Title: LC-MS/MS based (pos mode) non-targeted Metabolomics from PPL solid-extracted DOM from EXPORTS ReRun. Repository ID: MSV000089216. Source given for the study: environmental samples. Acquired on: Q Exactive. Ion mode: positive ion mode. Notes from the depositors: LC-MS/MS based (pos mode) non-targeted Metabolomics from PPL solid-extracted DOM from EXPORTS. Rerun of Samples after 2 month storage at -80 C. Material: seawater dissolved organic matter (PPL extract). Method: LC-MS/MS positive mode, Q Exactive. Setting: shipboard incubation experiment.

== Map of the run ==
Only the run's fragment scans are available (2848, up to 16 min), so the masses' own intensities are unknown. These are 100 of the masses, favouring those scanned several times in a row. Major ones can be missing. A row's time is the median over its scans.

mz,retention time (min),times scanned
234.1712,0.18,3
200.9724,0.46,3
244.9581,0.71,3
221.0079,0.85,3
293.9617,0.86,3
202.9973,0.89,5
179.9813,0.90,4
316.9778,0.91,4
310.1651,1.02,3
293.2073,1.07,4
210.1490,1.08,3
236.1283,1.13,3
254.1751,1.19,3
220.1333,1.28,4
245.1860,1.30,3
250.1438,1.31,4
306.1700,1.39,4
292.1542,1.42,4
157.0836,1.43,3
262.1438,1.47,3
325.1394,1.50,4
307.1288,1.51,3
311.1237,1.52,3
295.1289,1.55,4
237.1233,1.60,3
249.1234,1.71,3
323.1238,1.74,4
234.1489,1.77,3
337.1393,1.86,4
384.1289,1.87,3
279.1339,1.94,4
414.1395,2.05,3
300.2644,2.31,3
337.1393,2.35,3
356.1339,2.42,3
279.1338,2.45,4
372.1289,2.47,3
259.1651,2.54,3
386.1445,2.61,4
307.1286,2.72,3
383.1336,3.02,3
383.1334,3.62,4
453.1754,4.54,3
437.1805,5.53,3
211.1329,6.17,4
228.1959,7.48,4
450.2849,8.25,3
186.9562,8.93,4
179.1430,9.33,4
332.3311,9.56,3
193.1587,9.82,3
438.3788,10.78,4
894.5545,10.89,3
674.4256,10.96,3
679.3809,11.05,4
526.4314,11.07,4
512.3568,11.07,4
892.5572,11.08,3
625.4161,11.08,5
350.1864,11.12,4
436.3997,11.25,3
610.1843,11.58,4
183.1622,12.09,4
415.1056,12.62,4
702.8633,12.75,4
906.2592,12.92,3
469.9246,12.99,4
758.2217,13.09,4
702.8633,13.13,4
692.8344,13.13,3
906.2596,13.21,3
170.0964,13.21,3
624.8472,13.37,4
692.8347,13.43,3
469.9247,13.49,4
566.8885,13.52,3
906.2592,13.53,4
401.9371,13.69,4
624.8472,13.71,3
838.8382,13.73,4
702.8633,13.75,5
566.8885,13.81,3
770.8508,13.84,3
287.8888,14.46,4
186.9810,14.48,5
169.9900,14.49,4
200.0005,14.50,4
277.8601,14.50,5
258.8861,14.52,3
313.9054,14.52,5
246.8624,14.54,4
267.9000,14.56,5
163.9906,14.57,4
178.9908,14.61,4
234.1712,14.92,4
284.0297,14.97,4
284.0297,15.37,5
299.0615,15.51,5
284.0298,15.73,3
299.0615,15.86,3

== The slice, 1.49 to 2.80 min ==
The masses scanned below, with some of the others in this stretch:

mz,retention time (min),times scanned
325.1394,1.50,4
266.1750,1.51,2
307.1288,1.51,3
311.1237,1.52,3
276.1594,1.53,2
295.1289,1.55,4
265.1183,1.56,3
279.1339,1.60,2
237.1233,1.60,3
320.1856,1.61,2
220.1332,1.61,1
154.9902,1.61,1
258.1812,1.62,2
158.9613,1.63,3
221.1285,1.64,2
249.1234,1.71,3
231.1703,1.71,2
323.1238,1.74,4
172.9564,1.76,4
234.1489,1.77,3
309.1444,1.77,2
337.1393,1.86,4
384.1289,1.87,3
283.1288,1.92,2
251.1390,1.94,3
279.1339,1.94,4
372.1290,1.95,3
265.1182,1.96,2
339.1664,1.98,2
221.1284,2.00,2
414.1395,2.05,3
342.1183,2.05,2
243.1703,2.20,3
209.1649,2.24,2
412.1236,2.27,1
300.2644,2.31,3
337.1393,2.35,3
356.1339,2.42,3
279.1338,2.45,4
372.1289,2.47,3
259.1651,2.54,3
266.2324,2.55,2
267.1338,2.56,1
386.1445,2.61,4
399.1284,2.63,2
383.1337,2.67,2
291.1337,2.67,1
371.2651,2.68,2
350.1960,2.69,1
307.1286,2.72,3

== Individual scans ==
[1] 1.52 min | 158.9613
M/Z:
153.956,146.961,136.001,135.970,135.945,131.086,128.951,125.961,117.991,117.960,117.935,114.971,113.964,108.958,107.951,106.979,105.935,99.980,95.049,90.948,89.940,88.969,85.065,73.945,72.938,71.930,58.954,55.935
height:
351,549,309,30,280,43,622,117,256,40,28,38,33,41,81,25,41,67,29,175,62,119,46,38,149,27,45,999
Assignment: Likely salt cluster ion.

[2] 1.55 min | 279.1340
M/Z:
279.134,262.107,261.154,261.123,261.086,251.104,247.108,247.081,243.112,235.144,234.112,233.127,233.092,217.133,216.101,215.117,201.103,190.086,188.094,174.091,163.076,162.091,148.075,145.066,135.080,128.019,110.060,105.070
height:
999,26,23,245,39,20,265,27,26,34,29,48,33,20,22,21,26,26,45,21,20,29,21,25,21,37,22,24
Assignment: Ion formula probably C14H19N2O4+.

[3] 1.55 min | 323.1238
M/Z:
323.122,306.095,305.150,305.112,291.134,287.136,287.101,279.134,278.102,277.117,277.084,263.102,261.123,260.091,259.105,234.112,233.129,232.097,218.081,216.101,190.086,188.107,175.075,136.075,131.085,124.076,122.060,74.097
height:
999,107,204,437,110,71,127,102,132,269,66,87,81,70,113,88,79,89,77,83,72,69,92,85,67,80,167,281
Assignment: Precursor loses CO2 to 279.134, CH3NO to 278.102, C2H4O2 to 263.102. Small ions: 131.085 C10H11+, 124.076 C7H10NO+, 122.060 C7H8NO+, 74.097 C4H12N+.

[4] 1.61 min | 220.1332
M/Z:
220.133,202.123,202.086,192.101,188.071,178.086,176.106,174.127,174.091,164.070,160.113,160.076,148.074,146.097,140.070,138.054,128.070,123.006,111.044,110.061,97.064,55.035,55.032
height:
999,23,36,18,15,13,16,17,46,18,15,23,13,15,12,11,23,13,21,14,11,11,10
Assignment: Ion formula probably C13H18NO2+.
Peak formulas, by exact mass:
  220.133 = C13H18NO2+ (precursor)
  202.123 = C13H16NO+
  192.101 = C11H14NO2+
  178.086 = C10H12NO2+
  174.127 = C12H16N+
  174.091 = C11H12NO+
  164.070 = C9H10NO2+
  160.113 = C11H14N+
  160.076 = C10H10NO+
  146.097 = C10H12N+
  128.070 = C6H10NO2+
  111.044 = C6H7O2+
  110.061 = C6H8NO+
  97.064 = C6H9O+

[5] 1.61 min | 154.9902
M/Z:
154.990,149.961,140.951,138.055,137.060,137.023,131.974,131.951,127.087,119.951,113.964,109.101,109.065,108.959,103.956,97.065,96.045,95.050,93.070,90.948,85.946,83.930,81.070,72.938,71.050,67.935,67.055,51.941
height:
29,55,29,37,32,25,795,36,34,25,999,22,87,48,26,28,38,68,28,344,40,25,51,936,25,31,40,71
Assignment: Likely inorganic or metal-containing ion.

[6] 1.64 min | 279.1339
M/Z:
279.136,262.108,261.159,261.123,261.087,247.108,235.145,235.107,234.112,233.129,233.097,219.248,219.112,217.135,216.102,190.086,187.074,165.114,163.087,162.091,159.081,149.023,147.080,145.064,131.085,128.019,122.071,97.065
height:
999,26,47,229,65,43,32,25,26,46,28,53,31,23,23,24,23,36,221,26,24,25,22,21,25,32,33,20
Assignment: Likely formula C14H18N2O4 ([M+H]+, ion C14H19N2O4+).
Peak formulas, by exact mass:
  279.136 = C14H19N2O4+ (precursor)
  262.108 = C14H16NO4+
  261.123 = C14H17N2O3+
  247.108 = C13H15N2O3+
  235.145 = C13H19N2O2+
  235.107 = C12H15N2O3+
  234.112 = C13H16NO3+
  233.129 = C13H17N2O2+
  217.135 = C13H17N2O+
  216.102 = C13H14NO2+
  190.086 = C11H12NO2+
  163.087 = C9H11N2O+
  162.091 = C10H12NO+
  159.081 = C11H11O+
  149.023 = C8H5O3+
  147.080 = C10H11O+
  131.085 = C10H11+
  97.065 = C6H9O+

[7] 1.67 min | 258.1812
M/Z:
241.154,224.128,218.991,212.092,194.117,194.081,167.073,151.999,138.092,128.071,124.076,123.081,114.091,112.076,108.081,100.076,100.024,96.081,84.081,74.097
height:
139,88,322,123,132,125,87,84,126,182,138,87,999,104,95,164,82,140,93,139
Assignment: Ion formula C12H24N3O3+; adduct and structure open. This scan alone may not settle the call.
Peak formulas, by exact mass:
  194.117 = C11H16NO2+
  138.092 = C8H12NO+
  128.071 = C6H10NO2+
  124.076 = C7H10NO+
  123.081 = C8H11O+
  114.091 = C6H12NO+
  112.076 = C6H10NO+
  108.081 = C7H10N+
  100.076 = C5H10NO+
  96.081 = C6H10N+
  84.081 = C5H10N+
  74.097 = C4H12N+

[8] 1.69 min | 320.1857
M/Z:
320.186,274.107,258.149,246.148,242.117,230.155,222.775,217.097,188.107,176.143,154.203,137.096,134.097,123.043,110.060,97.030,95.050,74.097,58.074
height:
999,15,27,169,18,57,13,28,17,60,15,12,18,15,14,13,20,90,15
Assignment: Ion formula probably C18H26NO4+.
Peak formulas, by exact mass:
  320.186 = C18H26NO4+ (precursor)
  258.149 = C16H20NO2+
  246.148 = C15H20NO2+
  230.155 = C15H20NO+
  188.107 = C12H14NO+
  176.143 = C12H18N+
  137.096 = C9H13O+
  134.097 = C9H12N+
  123.043 = C7H7O2+
  110.060 = C6H8NO+
  95.050 = C6H7O+
  74.097 = C4H12N+

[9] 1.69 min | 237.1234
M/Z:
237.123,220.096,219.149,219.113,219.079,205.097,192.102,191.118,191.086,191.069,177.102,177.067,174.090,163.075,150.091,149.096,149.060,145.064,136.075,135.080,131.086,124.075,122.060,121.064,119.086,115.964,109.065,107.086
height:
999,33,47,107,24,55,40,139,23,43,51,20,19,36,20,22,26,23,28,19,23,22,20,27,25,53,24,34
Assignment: Likely formula C12H16N2O3 ([M+H]+, ion C12H17N2O3+).
Chance of each structure for C12H16N2O3 [M+H]+:
  Cyclobarbital, CCC1(C2=CCCCC2)C(=O)NC(=O)NC1=O, p=0.35
  none of these, p=0.65
Peak formulas, by exact mass:
  237.123 = C12H17N2O3+ (precursor)
  219.113 = C12H15N2O2+
  205.097 = C11H13N2O2+
  192.102 = C11H14NO2+
  191.118 = C11H15N2O+
  177.102 = C10H13N2O+
  163.075 = C10H11O2+
  150.091 = C9H12NO+
  149.096 = C10H13O+
  149.060 = C9H9O2+
  145.064 = C10H9O+
  135.080 = C9H11O+
  131.086 = C10H11+
  124.075 = C7H10NO+
  122.060 = C7H8NO+
  121.064 = C8H9O+
  119.086 = C9H11+
  109.065 = C7H9O+
  107.086 = C8H11+

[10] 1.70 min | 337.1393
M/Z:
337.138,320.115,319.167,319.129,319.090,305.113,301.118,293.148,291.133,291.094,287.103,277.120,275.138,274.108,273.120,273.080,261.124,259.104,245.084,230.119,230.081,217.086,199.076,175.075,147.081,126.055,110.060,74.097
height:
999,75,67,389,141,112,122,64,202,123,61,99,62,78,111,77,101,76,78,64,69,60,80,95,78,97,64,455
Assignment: Ion formula probably C16H21N2O6+.
Peak formulas, by exact mass:
  337.138 = C16H21N2O6+ (precursor)
  319.129 = C16H19N2O5+
  301.118 = C16H17N2O4+
  287.103 = C15H15N2O4+
  277.120 = C14H17N2O4+
  274.108 = C15H16NO4+
  261.124 = C14H17N2O3+
  230.119 = C14H16NO2+
  217.086 = C13H13O3+
  199.076 = C13H11O2+
  175.075 = C11H11O2+
  147.081 = C10H11O+
  126.055 = C6H8NO2+
  110.060 = C6H8NO+
  74.097 = C4H12N+

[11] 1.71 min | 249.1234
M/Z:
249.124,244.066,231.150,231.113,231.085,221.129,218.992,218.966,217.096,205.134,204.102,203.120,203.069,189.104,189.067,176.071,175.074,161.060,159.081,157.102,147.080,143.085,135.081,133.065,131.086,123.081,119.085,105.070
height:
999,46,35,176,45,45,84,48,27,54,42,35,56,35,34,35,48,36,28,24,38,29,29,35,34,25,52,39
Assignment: Ion formula probably C13H17N2O3+.
Peak formulas, by exact mass:
  249.124 = C13H17N2O3+ (precursor)
  231.113 = C13H15N2O2+
  221.129 = C12H17N2O2+
  205.134 = C12H17N2O+
  204.102 = C12H14NO2+
  189.067 = C10H9N2O2+
  176.071 = C10H10NO2+
  161.060 = C10H9O2+
  159.081 = C11H11O+
  157.102 = C12H13+
  147.080 = C10H11O+
  143.085 = C11H11+
  135.081 = C9H11O+
  133.065 = C9H9O+
  131.086 = C10H11+
  123.081 = C8H11O+
  119.085 = C9H11+
  105.070 = C8H9+

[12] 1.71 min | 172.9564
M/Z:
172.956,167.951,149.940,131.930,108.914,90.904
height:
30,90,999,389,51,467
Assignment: Likely inorganic or metal-containing ion.

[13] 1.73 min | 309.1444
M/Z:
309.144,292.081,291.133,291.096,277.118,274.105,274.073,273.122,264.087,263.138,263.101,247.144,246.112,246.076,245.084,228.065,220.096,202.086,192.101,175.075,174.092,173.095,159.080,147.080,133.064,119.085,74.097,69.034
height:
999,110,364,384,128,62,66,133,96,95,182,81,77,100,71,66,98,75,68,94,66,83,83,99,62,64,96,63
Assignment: Likely formula C15H20N2O5 ([M+H]+, ion C15H21N2O5+). This scan alone may not settle the call.
Peak formulas, by exact mass:
  309.144 = C15H21N2O5+ (precursor)
  277.118 = C14H17N2O4+
  264.087 = C13H14NO5+
  247.144 = C14H19N2O2+
  246.076 = C13H12NO4+
  228.065 = C13H10NO3+
  202.086 = C12H12NO2+
  192.101 = C11H14NO2+
  175.075 = C11H11O2+
  174.092 = C11H12NO+
  173.095 = C12H13O+
  159.080 = C11H11O+
  147.080 = C10H11O+
  119.085 = C9H11+
  74.097 = C4H12N+
  69.034 = C4H5O+

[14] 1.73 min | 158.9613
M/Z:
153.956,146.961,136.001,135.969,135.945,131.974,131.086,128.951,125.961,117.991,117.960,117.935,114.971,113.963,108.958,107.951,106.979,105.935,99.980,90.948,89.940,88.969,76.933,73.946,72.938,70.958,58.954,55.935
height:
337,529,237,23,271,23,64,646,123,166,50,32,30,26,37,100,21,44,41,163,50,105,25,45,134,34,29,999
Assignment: Likely salt cluster ion.

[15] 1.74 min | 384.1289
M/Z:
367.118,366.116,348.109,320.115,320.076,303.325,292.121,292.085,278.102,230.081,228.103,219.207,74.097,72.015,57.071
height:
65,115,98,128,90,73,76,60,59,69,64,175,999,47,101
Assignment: Ion formula probably C17H22NO9+. This scan alone may not settle the call.
Peak formulas, by exact mass:
  348.109 = C17H18NO7+
  320.076 = C15H14NO7+
  278.102 = C14H16NO5+
  230.081 = C13H12NO3+
  228.103 = C14H14NO2+
  74.097 = C4H12N+
  57.071 = C4H9+

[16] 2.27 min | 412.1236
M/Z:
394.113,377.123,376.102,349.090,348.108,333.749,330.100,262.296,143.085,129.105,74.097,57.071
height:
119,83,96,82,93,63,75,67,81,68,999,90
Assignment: Precursor loses H2O to 394.113. Small ions: 74.097 C4H12N+.

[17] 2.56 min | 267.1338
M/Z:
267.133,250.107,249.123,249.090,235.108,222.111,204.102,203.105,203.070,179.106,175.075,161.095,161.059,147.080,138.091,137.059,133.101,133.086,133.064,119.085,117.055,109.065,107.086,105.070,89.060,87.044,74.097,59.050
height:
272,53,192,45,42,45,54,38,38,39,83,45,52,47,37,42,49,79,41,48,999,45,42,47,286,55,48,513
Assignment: Ion formula probably C13H19N2O4+.
Peak formulas, by exact mass:
  267.133 = C13H19N2O4+ (precursor)
  235.108 = C12H15N2O3+
  204.102 = C12H14NO2+
  161.095 = C11H13O+
  161.059 = C10H9O2+
  147.080 = C10H11O+
  137.059 = C8H9O2+
  133.101 = C10H13+
  133.086 = C6H13O3+
  133.064 = C9H9O+
  119.085 = C9H11+
  117.055 = C5H9O3+
  109.065 = C7H9O+
  107.086 = C8H11+
  105.070 = C8H9+
  89.060 = C4H9O2+
  87.044 = C4H7O2+
  74.097 = C4H12N+
  59.050 = C3H7O+

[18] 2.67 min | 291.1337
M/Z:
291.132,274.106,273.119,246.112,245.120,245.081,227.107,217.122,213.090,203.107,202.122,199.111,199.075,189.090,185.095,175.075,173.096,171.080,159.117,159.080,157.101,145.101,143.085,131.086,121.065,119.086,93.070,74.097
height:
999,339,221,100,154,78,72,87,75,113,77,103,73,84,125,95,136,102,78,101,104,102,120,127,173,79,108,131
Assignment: Precursor loses CH3NO to 246.112. Small ions: 157.101 C12H13+, 131.086 C10H11+, 121.065 C8H9O+, 119.086 C9H11+, 93.070 C7H9+, 74.097 C4H12N+.

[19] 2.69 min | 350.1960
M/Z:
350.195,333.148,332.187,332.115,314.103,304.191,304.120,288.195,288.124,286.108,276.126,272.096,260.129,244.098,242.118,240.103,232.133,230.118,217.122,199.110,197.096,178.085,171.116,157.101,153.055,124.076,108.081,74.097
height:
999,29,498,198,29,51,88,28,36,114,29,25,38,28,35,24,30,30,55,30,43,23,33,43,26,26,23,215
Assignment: Precursor loses H2O to 332.187, CH2O2 to 304.191. Small ions: 157.101 C12H13+, 153.055 C8H9O3+, 124.076 C7H10NO+, 74.097 C4H12N+.

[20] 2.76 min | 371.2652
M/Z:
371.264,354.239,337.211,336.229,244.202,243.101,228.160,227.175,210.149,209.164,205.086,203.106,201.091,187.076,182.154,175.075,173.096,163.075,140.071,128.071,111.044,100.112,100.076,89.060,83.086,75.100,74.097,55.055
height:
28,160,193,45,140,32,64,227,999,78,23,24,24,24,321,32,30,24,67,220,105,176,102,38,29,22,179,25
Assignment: Tentatively N'-[6-[(6-amino-6-oxohexanoyl)amino]hexyl]hexanediamide, NC(=O)CCCCC(=O)NCCCCCCNC(=O)CCCCC(N)=O or a related isomer (C18H34N4O4, [M+H]+).
Chance of each structure:
  N'-[6-[(6-amino-6-oxohexanoyl)amino]hexyl]hexanediamide, NC(=O)CCCCC(=O)NCCCCCCNC(=O)CCCCC(N)=O as [M+H]+, p=0.41
  O=C1CCCCC(=O)NC(=O)CCCCC(=O)NCCCCCCN1 as [M+NH4]+ (in silico), p=0.03
  none of these, p=0.56
Peak formulas, by exact mass:
  371.264 = C18H35N4O4+ (precursor)
  354.239 = C18H32N3O4+
  336.229 = C18H30N3O3+
  244.202 = C12H26N3O2+
  228.160 = C12H22NO3+
  227.175 = C12H23N2O2+
  210.149 = C12H20NO2+
  209.164 = C12H21N2O+
  182.154 = C11H20NO+
  140.071 = C7H10NO2+
  128.071 = C6H10NO2+
  111.044 = C6H7O2+
  100.112 = C6H14N+
  100.076 = C5H10NO+
  74.097 = C4H12N+

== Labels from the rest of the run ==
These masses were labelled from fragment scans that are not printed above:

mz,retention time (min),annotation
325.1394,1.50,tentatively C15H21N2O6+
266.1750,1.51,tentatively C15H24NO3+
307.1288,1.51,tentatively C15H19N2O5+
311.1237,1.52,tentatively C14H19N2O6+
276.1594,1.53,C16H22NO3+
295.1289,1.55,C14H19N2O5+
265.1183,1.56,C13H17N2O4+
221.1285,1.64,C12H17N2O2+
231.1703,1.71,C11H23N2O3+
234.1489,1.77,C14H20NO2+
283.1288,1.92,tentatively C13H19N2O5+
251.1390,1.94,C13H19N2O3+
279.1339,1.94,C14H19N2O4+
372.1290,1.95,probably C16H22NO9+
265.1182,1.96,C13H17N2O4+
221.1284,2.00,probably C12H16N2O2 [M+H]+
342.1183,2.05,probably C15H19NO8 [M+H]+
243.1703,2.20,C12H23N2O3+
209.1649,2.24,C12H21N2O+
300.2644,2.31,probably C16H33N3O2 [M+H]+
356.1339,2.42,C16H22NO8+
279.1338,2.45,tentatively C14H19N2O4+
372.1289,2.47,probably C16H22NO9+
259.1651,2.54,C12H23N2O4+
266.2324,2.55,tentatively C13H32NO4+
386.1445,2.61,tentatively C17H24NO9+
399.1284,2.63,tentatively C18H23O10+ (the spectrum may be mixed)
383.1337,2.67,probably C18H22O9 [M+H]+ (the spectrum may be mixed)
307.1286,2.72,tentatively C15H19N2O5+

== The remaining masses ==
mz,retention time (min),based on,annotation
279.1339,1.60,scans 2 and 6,probably C14H18N2O4 [M+H]+
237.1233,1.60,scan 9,probably C12H16N2O3 [M+H]+
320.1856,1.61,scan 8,tentatively C18H26NO4+
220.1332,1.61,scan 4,tentatively C13H18NO2+
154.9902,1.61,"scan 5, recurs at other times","probably an inorganic or metal-containing ion (perhaps background, or a peak's tail)"
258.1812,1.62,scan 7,probably C12H24N3O3+
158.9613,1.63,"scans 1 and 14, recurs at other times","probably a salt cluster ion (perhaps background, or a peak's tail)"
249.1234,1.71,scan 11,tentatively C13H17N2O3+
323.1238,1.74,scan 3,unknown
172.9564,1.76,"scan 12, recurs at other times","probably an inorganic or metal-containing ion (perhaps background, or a peak's tail)"
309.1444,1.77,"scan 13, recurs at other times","probably C15H20N2O5 [M+H]+ (perhaps background, or a peak's tail)"
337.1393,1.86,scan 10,tentatively C16H21N2O6+
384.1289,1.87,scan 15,tentatively C17H22NO9+
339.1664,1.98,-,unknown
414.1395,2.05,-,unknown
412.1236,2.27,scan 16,unknown
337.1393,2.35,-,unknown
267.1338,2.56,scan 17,tentatively C13H19N2O4+
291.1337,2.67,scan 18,unknown
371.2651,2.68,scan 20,"tentatively N'-[6-[(6-amino-6-oxohexanoyl)amino]hexyl]hexanediamide or an isomer, C18H34N4O4 [M+H]+, usually a lab contaminant"
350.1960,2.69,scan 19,unknown